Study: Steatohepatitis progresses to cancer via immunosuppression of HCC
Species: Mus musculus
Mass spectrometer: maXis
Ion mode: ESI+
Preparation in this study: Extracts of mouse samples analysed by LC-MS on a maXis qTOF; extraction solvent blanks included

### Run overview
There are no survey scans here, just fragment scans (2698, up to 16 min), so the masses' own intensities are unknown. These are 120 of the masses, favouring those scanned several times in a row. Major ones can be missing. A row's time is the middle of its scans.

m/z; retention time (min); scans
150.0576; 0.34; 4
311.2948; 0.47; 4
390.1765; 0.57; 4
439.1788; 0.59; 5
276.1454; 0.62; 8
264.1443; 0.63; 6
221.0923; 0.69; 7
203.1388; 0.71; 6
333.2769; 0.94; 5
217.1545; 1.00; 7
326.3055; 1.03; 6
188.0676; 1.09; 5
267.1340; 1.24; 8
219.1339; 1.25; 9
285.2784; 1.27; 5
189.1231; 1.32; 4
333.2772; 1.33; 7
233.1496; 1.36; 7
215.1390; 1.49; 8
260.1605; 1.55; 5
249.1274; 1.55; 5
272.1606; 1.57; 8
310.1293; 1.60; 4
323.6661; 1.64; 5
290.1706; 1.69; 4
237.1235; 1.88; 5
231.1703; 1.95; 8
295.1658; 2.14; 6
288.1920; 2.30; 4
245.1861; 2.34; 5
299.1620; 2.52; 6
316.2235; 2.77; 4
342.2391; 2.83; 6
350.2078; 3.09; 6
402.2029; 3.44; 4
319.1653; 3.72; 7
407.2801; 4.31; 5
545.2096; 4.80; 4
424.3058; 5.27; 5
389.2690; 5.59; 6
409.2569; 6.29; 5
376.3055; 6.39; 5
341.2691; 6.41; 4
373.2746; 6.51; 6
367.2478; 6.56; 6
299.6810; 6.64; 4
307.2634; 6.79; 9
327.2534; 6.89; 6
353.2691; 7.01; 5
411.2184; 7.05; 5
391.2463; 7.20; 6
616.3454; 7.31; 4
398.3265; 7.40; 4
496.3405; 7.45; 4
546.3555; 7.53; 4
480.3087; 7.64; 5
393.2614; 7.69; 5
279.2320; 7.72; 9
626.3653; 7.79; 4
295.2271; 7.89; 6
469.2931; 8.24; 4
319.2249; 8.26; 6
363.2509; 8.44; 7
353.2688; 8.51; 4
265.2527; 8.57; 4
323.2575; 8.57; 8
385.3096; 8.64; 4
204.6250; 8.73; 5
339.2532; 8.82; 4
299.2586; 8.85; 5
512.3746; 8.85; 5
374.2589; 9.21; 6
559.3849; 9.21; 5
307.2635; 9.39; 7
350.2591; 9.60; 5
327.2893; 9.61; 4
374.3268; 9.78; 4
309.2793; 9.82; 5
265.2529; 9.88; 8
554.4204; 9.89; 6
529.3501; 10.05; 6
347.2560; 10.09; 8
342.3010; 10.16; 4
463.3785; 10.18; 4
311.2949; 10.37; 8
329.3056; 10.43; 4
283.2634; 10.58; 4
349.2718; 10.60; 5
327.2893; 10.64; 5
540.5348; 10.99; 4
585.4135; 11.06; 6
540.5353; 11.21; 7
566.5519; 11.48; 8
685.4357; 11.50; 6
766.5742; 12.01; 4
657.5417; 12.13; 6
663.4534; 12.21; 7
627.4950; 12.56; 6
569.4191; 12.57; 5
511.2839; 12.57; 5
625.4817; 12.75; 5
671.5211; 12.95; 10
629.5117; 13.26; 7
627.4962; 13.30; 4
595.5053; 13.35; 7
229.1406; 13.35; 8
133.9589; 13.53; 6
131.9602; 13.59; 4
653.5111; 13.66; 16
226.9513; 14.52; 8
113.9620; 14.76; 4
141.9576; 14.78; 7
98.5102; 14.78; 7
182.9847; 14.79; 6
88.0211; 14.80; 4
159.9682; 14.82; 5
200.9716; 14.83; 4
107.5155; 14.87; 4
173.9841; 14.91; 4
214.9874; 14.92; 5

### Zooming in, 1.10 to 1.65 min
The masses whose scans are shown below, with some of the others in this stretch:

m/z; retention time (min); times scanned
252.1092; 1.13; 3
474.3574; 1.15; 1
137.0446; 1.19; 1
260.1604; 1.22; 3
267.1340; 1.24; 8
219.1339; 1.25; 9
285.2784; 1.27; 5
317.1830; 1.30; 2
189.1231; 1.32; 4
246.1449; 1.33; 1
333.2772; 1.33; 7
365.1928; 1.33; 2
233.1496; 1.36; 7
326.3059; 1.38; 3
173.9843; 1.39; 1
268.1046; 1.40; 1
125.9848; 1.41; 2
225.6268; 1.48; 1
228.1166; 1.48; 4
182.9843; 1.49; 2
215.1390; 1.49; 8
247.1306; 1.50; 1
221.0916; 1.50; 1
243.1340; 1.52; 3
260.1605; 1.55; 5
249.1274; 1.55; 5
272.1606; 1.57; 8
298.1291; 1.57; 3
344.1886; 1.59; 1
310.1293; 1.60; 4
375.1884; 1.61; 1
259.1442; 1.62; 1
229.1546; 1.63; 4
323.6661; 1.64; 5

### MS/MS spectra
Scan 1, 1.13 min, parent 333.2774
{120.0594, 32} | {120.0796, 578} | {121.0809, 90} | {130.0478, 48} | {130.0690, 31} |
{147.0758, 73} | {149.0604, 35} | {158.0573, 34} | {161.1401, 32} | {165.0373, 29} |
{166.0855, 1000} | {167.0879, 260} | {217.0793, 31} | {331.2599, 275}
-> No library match. No confident formula. By mass alone: 120.0796 C8H10N+.

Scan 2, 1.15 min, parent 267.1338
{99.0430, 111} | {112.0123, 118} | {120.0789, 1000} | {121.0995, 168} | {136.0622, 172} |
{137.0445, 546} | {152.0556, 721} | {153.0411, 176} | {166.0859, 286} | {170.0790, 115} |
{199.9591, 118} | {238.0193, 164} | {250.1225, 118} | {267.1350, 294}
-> Best ion formula, uncertain: C13H19N2O4+. This scan alone may not settle the call. Much of the strong signal is not assigned to this ion.

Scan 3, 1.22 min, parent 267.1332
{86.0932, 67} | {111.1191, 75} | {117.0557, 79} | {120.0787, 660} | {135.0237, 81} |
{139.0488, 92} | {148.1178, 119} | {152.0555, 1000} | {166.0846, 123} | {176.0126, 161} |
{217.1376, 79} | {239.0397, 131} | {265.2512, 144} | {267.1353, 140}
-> Best ion formula, uncertain: C13H19N2O4+. This scan alone may not settle the call. Much of the strong signal is not assigned to this ion.

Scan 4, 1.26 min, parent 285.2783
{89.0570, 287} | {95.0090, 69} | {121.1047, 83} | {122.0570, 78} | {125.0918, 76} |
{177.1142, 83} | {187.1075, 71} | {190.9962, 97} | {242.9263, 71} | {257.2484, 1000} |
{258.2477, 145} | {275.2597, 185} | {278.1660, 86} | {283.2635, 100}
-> Best ion formula, uncertain: C18H37O2+.

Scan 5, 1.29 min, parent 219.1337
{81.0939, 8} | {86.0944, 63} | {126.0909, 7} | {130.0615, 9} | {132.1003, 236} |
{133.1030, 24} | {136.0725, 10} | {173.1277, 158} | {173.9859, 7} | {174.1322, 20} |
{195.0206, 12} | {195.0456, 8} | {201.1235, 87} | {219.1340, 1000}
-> Ion formula C9H19N2O4+; adduct and structure open. This scan alone may not settle the call.

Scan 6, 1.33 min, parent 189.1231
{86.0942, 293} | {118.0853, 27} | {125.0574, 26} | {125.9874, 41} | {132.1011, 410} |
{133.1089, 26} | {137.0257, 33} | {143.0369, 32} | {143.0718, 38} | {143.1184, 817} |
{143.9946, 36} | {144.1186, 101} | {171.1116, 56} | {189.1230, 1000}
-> Likely Gly-Leu, CC(C)CC(NC(=O)CN)C(=O)O or a close isomer (C8H16N2O3, [M+H]+). Estimated probability 0.76. Class: Carboxylic acids and derivatives. This scan alone may not settle the call.
Peak assignments: 132.1011: C6H14NO2+ (C2H3NO lost); 143.1184: C7H15N2O+ (CH2O2 lost); 171.1116: C8H15N2O2+ (H2O lost); 189.1230: C8H17N2O3+ precursor

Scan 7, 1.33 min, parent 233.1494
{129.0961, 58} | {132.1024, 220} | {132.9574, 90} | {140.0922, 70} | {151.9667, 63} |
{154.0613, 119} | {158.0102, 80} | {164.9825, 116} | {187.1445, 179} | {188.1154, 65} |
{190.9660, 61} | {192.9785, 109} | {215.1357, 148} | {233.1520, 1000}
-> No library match. No confident formula. Losses from the precursor: CH2O2 to 187.1445. By mass alone: 140.0922 C5H10N5+.

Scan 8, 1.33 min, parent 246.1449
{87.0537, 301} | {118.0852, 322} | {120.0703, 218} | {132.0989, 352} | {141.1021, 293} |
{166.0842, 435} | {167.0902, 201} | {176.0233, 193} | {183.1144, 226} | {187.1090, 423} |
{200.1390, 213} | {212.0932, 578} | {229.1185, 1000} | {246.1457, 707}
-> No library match. No confident formula. Losses from the precursor: NH3 to 229.1185, CH2O2 to 200.1390. By mass alone: 141.1021 C7H13N2O+, 118.0852 C5H12NO2+.

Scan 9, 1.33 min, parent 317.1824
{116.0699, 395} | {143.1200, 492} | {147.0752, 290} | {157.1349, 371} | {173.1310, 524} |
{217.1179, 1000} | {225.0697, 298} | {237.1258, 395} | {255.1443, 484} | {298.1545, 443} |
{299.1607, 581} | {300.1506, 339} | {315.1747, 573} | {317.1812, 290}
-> Best ion formula, uncertain: C13H25N4O5+. This scan alone may not settle the call.

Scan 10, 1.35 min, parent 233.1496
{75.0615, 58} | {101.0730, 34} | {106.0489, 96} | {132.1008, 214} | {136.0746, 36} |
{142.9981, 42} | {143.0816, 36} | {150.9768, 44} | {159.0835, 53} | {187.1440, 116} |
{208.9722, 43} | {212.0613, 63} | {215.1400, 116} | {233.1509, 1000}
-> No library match. No confident formula. Losses from the precursor: CH2O2 to 187.1440. By mass alone: 106.0489 C3H8NO3+.

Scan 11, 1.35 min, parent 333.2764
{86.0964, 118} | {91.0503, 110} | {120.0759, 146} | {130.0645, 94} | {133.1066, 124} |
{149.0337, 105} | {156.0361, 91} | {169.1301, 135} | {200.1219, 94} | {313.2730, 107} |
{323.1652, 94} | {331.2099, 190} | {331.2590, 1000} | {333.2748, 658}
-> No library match. No confident formula. By mass alone: 130.0645 C9H8N+, 86.0964 C5H12N+.

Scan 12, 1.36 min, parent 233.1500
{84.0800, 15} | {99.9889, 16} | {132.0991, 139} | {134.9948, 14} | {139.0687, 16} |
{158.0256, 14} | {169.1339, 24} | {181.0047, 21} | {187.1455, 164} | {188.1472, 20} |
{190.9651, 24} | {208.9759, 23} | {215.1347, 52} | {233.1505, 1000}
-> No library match. No confident formula. Losses from the precursor: CH2O2 + H2O to 169.1339. By mass alone: 84.0800 C5H10N+.

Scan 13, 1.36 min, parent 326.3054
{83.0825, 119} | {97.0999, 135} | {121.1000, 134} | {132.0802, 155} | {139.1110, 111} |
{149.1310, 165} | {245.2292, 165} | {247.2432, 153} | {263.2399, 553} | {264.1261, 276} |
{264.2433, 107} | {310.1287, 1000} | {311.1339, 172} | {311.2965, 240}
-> Best ion formula, uncertain: C20H40NO2+. This scan alone may not settle the call. Much of the strong signal is not assigned to this ion.

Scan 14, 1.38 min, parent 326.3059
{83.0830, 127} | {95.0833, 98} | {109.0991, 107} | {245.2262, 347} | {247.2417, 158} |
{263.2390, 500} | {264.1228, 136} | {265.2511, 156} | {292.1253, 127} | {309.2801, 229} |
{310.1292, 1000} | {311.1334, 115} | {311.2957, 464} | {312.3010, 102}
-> Ion formula C20H40NO2+; adduct and structure open. This scan alone may not settle the call.

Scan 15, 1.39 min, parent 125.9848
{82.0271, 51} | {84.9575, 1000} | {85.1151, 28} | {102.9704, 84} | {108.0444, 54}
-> Reads as inorganic or metal-containing ion. This scan alone may not settle the call. Estimated probability 0.65.

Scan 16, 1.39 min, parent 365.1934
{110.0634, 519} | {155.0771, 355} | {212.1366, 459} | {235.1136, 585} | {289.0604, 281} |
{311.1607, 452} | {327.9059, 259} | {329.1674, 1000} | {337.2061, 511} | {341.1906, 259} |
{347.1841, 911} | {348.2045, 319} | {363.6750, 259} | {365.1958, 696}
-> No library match. No confident formula. Losses from the precursor: 3 H2O to 311.1607.

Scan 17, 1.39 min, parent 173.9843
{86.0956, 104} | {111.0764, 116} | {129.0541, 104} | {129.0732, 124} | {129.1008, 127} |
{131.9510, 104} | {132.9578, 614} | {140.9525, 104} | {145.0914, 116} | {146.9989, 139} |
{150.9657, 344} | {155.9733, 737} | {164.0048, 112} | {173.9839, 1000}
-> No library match. No confident formula. Losses from the precursor: H2O to 155.9733.

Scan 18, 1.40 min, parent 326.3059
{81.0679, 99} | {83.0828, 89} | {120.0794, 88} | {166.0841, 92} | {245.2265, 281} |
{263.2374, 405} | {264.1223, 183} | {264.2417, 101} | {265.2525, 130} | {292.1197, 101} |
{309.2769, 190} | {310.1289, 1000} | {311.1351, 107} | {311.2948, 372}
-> Best ion formula, uncertain: C20H40NO2+. This scan alone may not settle the call. Much of the strong signal is not assigned to this ion.

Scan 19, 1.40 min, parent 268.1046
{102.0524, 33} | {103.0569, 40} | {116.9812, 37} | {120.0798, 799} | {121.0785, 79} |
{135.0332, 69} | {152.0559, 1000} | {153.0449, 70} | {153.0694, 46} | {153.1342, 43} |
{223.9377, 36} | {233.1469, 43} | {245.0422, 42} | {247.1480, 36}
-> Ion C10H14N5O4+, likely [M+H]+ of C10H13N5O4; structure open. This scan alone may not settle the call. Estimated probability 0.83.
Peak assignments: 120.0798: C8H10N+; 152.0559: C5H6N5O+
Possible structures for C10H13N5O4 [M+H]+ (probability): 2'-Deoxyguanosine, N=c1nc(O)c2ncn(C3CC(O)C(CO)O3)c2[nH]1 0.16; Oxetanocin G, N=c1nc(O)c2ncn(C3OC(CO)C3CO)c2[nH]1 0.06; Nc1nc(=O)c2ncn(C3OC(CO)CC3O)c2[nH]1 0.04; something else 0.74

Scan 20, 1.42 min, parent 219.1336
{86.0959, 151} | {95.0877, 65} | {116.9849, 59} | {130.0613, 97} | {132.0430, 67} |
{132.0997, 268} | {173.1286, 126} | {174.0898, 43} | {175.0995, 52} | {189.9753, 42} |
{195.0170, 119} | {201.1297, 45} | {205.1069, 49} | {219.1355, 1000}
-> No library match. No confident formula. Losses from the precursor: CH2O2 to 173.1286. By mass alone: 86.0959 C5H12N+.

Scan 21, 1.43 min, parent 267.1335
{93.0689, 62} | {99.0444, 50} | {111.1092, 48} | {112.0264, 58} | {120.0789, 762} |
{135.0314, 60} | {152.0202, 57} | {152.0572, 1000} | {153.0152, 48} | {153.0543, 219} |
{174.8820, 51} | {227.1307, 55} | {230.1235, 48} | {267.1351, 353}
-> Ion C13H19N2O4+, likely [M+H]+ of C13H18N2O4; structure open. This scan alone may not settle the call. Estimated probability 0.75.
Peak assignments: 93.0689: C7H9+; 99.0444: C5H7O2+; 152.0572: C7H8N2O2+•; 153.0543: C8H9O3+; 267.1351: C13H19N2O4+ precursor

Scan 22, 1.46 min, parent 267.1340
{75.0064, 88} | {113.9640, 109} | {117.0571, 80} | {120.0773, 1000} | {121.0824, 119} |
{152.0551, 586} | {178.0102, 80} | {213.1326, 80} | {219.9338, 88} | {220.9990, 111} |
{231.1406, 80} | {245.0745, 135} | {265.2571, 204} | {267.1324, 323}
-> Best ion formula, uncertain: C13H19N2O4+. This scan alone may not settle the call.

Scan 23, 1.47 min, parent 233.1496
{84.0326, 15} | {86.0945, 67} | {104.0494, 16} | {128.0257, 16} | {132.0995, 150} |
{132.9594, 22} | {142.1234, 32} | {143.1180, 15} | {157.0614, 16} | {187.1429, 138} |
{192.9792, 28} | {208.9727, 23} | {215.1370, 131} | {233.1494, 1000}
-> Ion C10H21N2O4+, likely [M+H]+ of C10H20N2O4; structure open.

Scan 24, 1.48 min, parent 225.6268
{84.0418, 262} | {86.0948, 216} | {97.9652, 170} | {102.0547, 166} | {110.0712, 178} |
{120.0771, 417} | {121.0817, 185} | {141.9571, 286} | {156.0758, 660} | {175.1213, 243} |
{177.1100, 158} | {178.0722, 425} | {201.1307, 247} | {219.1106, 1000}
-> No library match. No confident formula.

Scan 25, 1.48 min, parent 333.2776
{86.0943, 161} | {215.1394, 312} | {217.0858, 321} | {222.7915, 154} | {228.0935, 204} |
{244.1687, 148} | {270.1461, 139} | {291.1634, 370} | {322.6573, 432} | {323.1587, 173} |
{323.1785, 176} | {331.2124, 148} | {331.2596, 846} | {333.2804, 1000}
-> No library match. No confident formula.

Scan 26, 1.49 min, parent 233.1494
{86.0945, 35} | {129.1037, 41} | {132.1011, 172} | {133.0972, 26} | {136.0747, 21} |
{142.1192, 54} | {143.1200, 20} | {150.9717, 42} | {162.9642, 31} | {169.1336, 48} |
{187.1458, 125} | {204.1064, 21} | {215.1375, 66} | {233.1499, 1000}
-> Ion C10H21N2O4+, likely [M+H]+ of C10H20N2O4; structure open.

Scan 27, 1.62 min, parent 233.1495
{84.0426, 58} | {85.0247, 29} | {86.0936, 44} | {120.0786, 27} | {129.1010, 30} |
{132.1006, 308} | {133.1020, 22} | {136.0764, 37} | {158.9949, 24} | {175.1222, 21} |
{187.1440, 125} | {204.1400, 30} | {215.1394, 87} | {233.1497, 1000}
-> Ion C10H21N2O4+, likely [M+H]+ of C10H20N2O4; structure open. Estimated probability 0.89. Class: Carboxylic acids and derivatives.
Peak assignments: 129.1010: C6H13N2O+; 132.1006: C6H14NO2+; 187.1440: C9H19N2O2+ (CH2O2 lost); 233.1497: C10H21N2O4+ precursor
Possible structures for C10H20N2O4 [M+H]+ (probability): Threonylleucine, CC(C)CC(NC(=O)C(N)C(C)O)C(=O)O 0.14; 2-[(3-amino-2-hydroxybutanoyl)amino]-4-methylpentanoic acid, CC(C)CC(NC(=O)C(O)C(C)N)C(=O)O 0.13; something else 0.73

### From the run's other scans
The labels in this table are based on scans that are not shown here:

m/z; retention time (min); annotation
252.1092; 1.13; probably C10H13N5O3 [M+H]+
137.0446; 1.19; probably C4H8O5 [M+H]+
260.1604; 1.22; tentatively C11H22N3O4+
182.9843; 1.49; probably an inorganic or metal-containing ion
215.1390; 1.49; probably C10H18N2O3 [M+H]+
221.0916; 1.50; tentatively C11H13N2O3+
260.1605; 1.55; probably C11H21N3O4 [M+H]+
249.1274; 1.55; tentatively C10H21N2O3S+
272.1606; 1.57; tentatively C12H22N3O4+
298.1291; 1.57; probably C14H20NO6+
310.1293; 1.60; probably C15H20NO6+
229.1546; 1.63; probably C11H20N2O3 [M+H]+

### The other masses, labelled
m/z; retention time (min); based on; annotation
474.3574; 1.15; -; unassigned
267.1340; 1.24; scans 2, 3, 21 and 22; probably C13H18N2O4 [M+H]+
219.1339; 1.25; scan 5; probably C9H19N2O4+
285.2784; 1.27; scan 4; tentatively C18H37O2+
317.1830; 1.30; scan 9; tentatively C13H25N4O5+
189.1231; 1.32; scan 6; likely Gly-Leu or an isomer, C8H16N2O3 [M+H]+
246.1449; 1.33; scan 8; unassigned
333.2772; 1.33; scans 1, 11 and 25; unassigned
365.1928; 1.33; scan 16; unassigned
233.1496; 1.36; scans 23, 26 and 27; probably C10H20N2O4 [M+H]+
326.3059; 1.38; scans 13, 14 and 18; tentatively C20H40NO2+ (the spectrum may be mixed)
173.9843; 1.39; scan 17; unassigned
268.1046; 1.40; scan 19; probably C10H13N5O4 [M+H]+
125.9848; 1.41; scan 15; probably an inorganic or metal-containing ion
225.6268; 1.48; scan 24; unassigned
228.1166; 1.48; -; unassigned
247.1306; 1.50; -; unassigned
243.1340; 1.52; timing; probably [M+H-NH3]+ of the molecule that gives 260.1605 (C11H21N3O4)
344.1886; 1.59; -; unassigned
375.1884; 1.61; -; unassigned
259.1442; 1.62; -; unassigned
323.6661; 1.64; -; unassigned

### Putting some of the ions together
- At 1.55 min, 2 masses probably come from one molecule, C11H21N3O4: 260.1605 [M+H]+ and 243.1340 [M+H-NH3]+.